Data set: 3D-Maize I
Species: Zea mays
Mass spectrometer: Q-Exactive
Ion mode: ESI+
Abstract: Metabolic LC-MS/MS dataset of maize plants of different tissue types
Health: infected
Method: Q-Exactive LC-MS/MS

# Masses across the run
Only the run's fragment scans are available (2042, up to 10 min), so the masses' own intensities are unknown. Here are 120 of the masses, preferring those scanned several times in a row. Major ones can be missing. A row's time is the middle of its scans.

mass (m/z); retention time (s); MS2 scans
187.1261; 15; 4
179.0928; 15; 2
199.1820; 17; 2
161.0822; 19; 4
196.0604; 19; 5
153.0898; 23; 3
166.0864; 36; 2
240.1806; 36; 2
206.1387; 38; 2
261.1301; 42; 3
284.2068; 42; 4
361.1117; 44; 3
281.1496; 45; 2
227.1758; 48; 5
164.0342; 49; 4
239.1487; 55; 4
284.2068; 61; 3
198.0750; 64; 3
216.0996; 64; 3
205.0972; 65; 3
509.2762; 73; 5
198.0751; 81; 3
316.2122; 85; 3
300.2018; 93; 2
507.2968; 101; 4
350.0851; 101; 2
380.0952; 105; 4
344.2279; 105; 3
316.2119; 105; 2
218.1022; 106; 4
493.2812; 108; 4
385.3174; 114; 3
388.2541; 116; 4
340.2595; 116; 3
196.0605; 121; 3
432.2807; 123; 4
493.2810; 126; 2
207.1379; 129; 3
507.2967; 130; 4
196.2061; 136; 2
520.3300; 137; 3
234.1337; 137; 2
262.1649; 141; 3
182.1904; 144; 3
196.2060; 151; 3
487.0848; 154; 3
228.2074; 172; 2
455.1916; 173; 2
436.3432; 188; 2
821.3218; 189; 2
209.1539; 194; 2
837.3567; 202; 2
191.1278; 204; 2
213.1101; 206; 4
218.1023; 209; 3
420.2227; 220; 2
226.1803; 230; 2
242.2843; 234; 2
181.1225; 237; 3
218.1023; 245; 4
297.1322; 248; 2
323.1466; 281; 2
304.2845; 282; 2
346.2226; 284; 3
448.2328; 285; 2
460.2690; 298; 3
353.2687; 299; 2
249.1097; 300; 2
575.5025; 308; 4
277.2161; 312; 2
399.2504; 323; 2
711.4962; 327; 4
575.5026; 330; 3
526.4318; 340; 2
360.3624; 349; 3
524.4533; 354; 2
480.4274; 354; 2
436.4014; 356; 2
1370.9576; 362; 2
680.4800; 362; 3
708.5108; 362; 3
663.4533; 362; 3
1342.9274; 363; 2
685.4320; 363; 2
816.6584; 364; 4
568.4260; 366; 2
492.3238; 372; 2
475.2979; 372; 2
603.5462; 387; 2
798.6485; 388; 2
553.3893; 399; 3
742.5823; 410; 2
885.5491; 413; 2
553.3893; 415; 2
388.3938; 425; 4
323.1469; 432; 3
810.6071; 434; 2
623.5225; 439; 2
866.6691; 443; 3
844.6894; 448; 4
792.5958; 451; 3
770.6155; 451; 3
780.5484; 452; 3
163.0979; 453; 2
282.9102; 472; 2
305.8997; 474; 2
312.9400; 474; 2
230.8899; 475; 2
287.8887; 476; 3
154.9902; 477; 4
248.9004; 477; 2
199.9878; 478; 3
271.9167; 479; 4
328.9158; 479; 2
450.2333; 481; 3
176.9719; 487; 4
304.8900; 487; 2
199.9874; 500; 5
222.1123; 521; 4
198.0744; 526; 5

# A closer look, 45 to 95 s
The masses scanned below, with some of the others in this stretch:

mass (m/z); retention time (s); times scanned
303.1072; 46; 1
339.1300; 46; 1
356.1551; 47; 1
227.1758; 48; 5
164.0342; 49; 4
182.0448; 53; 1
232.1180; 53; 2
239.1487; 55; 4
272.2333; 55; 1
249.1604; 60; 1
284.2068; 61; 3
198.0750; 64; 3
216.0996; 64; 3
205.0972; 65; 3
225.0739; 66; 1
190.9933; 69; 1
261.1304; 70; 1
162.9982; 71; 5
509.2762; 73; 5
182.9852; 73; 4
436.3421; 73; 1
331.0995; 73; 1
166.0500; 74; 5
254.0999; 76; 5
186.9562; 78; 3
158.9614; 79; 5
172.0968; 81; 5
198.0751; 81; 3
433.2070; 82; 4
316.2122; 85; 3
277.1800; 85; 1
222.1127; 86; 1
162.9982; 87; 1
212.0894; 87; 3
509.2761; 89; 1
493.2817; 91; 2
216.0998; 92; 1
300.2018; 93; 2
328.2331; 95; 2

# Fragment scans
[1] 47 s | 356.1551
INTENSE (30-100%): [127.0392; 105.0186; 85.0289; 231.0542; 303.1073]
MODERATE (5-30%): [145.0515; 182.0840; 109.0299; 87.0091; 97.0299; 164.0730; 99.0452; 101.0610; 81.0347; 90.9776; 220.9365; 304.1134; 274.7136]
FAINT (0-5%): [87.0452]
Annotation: C13H26NO10+; most likely C13H22O10 as [M+NH4]+. No structure assigned. Another ion of the same compound would help confirm this.
Annotated peaks:
- 81.0347 C5H5O+
- 85.0289 C4H5O2+
- 87.0452 C4H7O2+
- 99.0452 C5H7O2+
- 101.0610 C5H9O2+
- 105.0186 C3H5O4+
- 127.0392 C6H7O3+
- 303.1073 C13H19O8+ (loss of 2 H2O + NH3)

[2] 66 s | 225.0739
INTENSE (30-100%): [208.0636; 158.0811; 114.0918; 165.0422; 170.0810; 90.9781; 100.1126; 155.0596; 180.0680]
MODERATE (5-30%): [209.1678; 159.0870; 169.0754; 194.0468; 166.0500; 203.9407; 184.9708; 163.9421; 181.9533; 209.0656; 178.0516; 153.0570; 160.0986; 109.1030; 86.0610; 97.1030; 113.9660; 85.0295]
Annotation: Not annotated.

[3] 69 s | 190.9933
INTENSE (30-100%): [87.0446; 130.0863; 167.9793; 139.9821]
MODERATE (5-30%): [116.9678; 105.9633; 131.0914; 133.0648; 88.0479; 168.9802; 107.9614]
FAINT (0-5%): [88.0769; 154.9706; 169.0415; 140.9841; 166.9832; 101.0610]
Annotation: Unknown.

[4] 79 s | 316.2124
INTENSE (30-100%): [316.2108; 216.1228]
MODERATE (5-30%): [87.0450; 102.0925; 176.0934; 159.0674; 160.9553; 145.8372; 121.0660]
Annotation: Candidate ion formulas, none certain: C16H30NO5+ 0.16.

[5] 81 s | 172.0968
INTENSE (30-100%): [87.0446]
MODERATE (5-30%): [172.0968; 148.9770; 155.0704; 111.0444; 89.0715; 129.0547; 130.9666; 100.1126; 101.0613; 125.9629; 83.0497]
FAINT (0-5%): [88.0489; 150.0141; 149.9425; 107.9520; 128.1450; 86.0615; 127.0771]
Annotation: Ion formula probably C8H14NO3+. This scan alone may not settle the call.
Annotated peaks:
- 83.0497 C5H7O+ (loss of C3H7NO2)
- 87.0446 C4H7O2+ (loss of C4H7NO)
- 100.1126 C6H14N+ (loss of C2O3)
- 111.0444 C6H7O2+ (loss of C2H7NO)
- 129.0547 C6H9O3+ (loss of C2H5N)
- 155.0704 C8H11O3+ (loss of NH3)
- 172.0968 C8H14NO3+ (precursor)

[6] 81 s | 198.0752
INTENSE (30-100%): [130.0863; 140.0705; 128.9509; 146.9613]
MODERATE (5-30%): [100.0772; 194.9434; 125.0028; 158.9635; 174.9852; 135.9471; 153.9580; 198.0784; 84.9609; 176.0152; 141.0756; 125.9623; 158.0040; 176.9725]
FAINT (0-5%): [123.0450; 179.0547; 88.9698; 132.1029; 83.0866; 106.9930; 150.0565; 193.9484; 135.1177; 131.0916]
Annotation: Ion formula probably C9H12NO4+. This scan alone may not settle the call.

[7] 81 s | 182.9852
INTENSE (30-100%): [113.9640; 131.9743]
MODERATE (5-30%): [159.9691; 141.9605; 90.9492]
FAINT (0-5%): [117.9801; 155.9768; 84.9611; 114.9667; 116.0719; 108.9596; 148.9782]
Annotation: Reads as inorganic or metal-containing ion.

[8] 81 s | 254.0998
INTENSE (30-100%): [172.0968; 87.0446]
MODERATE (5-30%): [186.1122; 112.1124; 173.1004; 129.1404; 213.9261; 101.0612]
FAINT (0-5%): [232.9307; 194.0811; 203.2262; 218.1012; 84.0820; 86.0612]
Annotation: [M+Na]+ of C10H17NO5; best candidate, uncertain: 2-[acetyl(2-acetyloxyethyl)amino]ethyl acetate, CC(=O)OCCN(CCOC(C)=O)C(C)=O.
Annotated peaks:
- 87.0446 C4H7O2+
- 112.1124 C7H14N+
- 172.0968 C8H14NO3+ (loss of C2H3NaO2)
- 186.1122 C9H16NO3+ (loss of CHNaO2)
- 194.0811 C10H12NO3+
Ranked candidates for C10H17NO5 [M+Na]+:
- 2-[acetyl(2-acetyloxyethyl)amino]ethyl acetate, CC(=O)OCCN(CCOC(C)=O)C(C)=O 0.63
- other 0.37

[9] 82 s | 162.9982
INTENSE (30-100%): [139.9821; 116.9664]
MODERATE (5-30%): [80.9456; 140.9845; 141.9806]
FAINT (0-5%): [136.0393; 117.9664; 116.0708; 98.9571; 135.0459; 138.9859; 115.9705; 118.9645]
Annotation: Reads as inorganic or metal-containing ion.

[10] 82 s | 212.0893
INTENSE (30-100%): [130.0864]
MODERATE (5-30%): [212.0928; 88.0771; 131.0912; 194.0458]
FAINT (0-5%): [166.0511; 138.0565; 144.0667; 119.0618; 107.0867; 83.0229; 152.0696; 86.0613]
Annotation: C8H15NNaO4+; most likely C8H15NO4 as [M+Na]+. No structure assigned. This scan alone may not settle the call.
Annotated peaks:
- 130.0864 C6H12NO2+ (loss of C2H3NaO2)

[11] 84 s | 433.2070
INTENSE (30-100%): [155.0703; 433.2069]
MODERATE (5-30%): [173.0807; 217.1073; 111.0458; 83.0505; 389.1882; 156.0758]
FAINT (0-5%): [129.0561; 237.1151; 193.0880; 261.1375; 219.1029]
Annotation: [2M+H]+ of C10H16O5; best candidate, uncertain: Lactone G (AA-DEG), O=C1CCCCC(=O)OCCOCCO1. Another ion of the same compound would help confirm this.
Annotated peaks:
- 155.0703 C8H11O3+
- 173.0807 C8H13O4+
- 217.1073 C10H17O5+
- 433.2069 C20H33O10+ (precursor)

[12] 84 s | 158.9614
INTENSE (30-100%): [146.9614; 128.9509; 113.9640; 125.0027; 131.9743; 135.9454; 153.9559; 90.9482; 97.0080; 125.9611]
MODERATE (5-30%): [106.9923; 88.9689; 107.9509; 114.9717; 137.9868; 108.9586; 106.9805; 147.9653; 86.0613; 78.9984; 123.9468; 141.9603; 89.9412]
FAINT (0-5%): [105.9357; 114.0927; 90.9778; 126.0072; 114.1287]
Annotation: Reads as salt cluster ion.

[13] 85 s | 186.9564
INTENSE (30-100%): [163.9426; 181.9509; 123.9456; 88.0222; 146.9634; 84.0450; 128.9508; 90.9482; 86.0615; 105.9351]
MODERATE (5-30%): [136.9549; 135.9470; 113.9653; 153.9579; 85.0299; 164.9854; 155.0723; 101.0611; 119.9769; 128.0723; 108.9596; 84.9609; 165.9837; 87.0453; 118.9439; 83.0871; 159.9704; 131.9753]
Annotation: Reads as inorganic or metal-containing ion.

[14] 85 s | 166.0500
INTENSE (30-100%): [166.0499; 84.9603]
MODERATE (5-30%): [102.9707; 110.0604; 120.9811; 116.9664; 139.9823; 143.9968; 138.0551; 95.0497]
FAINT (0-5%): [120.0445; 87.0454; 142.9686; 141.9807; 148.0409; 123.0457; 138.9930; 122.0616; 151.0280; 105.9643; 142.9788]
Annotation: Reads as metal adduct ion.

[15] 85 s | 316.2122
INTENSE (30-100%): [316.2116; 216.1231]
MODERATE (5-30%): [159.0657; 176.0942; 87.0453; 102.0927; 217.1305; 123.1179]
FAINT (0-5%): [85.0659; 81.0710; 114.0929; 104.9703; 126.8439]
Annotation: [M+H]+ of C16H29NO5; a weak lead is COC(=O)CCC(=O)OCCN1C(C)(C)CC(O)CC1(C)C or something close to it. This scan alone may not settle the call.
Annotated peaks:
- 81.0710 C6H9+
- 85.0659 C5H9O+
- 123.1179 C9H15+
- 159.0657 C7H11O4+
- 216.1231 C10H18NO4+
- 316.2116 C16H30NO5+ (precursor)
Ranked candidates for C16H29NO5 [M+H]+:
- COC(=O)CCC(=O)OCCN1C(C)(C)CC(O)CC1(C)C 0.29
- C=C(CC(=O)OC)OOCCN1C(C)(C)CC(O)CC1(C)C 0.06
- COC(=O)CCC(=O)OCCN1C(C)(C)CCC(O)C1(C)C 0.04
- COC(=O)CCC(=O)OC1CC(C)(C)N(CCO)C(C)(C)C1 (in silico) 0.03
- other 0.58

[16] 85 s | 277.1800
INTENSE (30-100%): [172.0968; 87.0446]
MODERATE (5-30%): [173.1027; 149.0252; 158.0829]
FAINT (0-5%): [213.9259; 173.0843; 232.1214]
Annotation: Ion formula probably C17H25O3+. This scan alone may not settle the call. Much of the strong signal is not assigned to this ion.

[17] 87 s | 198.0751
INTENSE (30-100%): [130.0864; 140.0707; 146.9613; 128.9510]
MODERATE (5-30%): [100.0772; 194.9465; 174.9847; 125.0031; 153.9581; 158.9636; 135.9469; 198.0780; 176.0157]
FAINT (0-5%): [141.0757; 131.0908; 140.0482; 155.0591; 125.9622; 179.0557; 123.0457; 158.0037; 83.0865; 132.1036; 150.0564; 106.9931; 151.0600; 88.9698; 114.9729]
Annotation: Low-mass fragments fit 140.0707 C7H10NO2+, 130.0864 C6H12NO2+.

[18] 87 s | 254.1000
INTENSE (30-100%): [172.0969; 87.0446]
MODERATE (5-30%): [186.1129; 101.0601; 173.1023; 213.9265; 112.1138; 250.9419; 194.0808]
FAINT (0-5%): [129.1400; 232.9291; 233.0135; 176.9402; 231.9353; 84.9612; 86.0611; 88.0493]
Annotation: [M+Na]+ of C10H17NO5; best candidate, uncertain: 2-[acetyl(2-acetyloxyethyl)amino]ethyl acetate, CC(=O)OCCN(CCOC(C)=O)C(C)=O. Likely class: Carboxylic acids and derivatives.
Annotated peaks:
- 87.0446 C4H7O2+
- 101.0601 C5H9O2+
- 172.0969 C8H14NO3+ (loss of C2H3NaO2)
- 186.1129 C9H16NO3+ (loss of CHNaO2)
- 194.0808 C10H12NO3+
Ranked candidates for C10H17NO5 [M+Na]+:
- 2-[acetyl(2-acetyloxyethyl)amino]ethyl acetate, CC(=O)OCCN(CCOC(C)=O)C(C)=O 0.63
- other 0.37

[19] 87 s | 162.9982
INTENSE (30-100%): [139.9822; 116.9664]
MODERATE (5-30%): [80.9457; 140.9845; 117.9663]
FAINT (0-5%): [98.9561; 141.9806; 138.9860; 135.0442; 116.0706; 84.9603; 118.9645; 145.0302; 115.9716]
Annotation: Reads as inorganic or metal-containing ion.

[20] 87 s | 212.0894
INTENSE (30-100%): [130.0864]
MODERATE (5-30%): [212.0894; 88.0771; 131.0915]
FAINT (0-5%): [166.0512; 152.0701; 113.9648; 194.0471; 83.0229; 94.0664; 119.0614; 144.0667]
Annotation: C8H15NNaO4+; most likely C8H15NO4 as [M+Na]+. No structure assigned. This scan alone may not settle the call.
Annotated peaks:
- 130.0864 C6H12NO2+ (loss of C2H3NaO2)
- 212.0894 C8H15NNaO4+ (precursor)

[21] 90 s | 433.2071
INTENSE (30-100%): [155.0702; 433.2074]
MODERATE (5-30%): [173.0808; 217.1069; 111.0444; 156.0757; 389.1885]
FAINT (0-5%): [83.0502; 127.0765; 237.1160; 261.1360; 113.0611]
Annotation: [M+H]+ of C20H32O10; best candidate, uncertain: 1,4,7,14,17,20-hexaoxacyclohexacosane-8,13,21,26-tetrone, O=C1CCCCC(=O)OCCOCCOC(=O)CCCCC(=O)OCCOCCO1.
Annotated peaks:
- 111.0444 C6H7O2+
- 155.0702 C8H11O3+
- 173.0808 C8H13O4+
- 217.1069 C10H17O5+
- 433.2074 C20H33O10+ (precursor)
Ranked candidates for C20H32O10 [M+H]+:
- 1,4,7,14,17,20-hexaoxacyclohexacosane-8,13,21,26-tetrone, O=C1CCCCC(=O)OCCOCCOC(=O)CCCCC(=O)OCCOCCO1 0.65
- other 0.35

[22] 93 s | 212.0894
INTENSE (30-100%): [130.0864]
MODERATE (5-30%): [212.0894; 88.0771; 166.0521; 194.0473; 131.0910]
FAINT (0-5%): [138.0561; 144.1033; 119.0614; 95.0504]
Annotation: Ion formula probably C8H15NNaO4+.
Annotated peaks:
- 130.0864 C6H12NO2+ (loss of C2H3NaO2)
- 212.0894 C8H15NNaO4+ (precursor)
Ranked candidates for C8H15NO4 [M+Na]+:
- CC(=O)OCCN(CCO)C(C)=O (in silico) 0.14
- other 0.86

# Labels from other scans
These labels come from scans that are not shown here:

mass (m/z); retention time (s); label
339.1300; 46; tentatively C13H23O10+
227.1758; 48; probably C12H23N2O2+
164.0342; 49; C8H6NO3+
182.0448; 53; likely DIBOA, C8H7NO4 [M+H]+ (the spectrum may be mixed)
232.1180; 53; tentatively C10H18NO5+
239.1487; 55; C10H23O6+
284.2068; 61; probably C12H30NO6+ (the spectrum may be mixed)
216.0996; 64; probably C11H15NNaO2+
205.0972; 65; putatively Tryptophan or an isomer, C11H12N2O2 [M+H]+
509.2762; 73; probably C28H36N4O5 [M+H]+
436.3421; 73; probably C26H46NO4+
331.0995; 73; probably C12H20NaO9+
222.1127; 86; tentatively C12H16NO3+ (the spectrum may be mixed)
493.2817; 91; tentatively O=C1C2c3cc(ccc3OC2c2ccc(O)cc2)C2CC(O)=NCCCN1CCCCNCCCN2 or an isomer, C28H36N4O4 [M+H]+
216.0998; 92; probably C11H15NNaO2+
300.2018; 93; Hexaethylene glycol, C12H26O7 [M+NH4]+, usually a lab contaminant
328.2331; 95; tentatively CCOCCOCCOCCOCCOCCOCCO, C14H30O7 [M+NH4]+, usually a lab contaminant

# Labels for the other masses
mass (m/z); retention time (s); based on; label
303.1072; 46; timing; probably [M+H-2H2O]+ of the molecule that gives 356.1551 (C13H22O10)
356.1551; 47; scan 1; probably C13H22O10 [M+NH4]+
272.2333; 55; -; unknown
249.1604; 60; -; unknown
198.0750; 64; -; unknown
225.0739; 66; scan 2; unknown
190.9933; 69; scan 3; unknown
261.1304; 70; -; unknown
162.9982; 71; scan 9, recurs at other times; probably an inorganic or metal-containing ion (perhaps background, or a peak's tail)
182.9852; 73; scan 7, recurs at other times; probably an inorganic or metal-containing ion (perhaps background, or a peak's tail)
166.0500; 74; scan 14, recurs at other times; probably a metal adduct ion (perhaps background, or a peak's tail)
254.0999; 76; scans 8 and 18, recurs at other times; tentatively 2-[acetyl(2-acetyloxyethyl)amino]ethyl acetate, C10H17NO5 [M+Na]+, usually a lab contaminant (perhaps background, or a peak's tail)
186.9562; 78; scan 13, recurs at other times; probably an inorganic or metal-containing ion (perhaps background, or a peak's tail)
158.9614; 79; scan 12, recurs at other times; probably a salt cluster ion (perhaps background, or a peak's tail)
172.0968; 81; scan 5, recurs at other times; tentatively C8H14NO3+ (perhaps background, or a peak's tail)
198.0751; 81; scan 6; tentatively C9H12NO4+
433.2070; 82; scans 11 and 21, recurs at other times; tentatively Lactone G (AA-DEG), C10H16O5 [2M+H]+, usually a lab contaminant (perhaps background, or a peak's tail)
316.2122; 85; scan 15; tentatively COC(=O)CCC(=O)OCCN1C(C)(C)CC(O)CC1(C)C or an isomer, C16H29NO5 [M+H]+, usually a lab contaminant
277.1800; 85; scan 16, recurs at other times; tentatively C17H25O3+ (the spectrum may be mixed) (perhaps background, or a peak's tail)
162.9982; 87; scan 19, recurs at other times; probably an inorganic or metal-containing ion (perhaps background, or a peak's tail)
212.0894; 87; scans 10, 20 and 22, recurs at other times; probably C8H15NO4 [M+Na]+ (perhaps background, or a peak's tail)
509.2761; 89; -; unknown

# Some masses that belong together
- At 47 s, 2 masses probably come from one molecule, C13H22O10: 356.1551 [M+NH4]+ and 303.1072 [M+H-2H2O]+.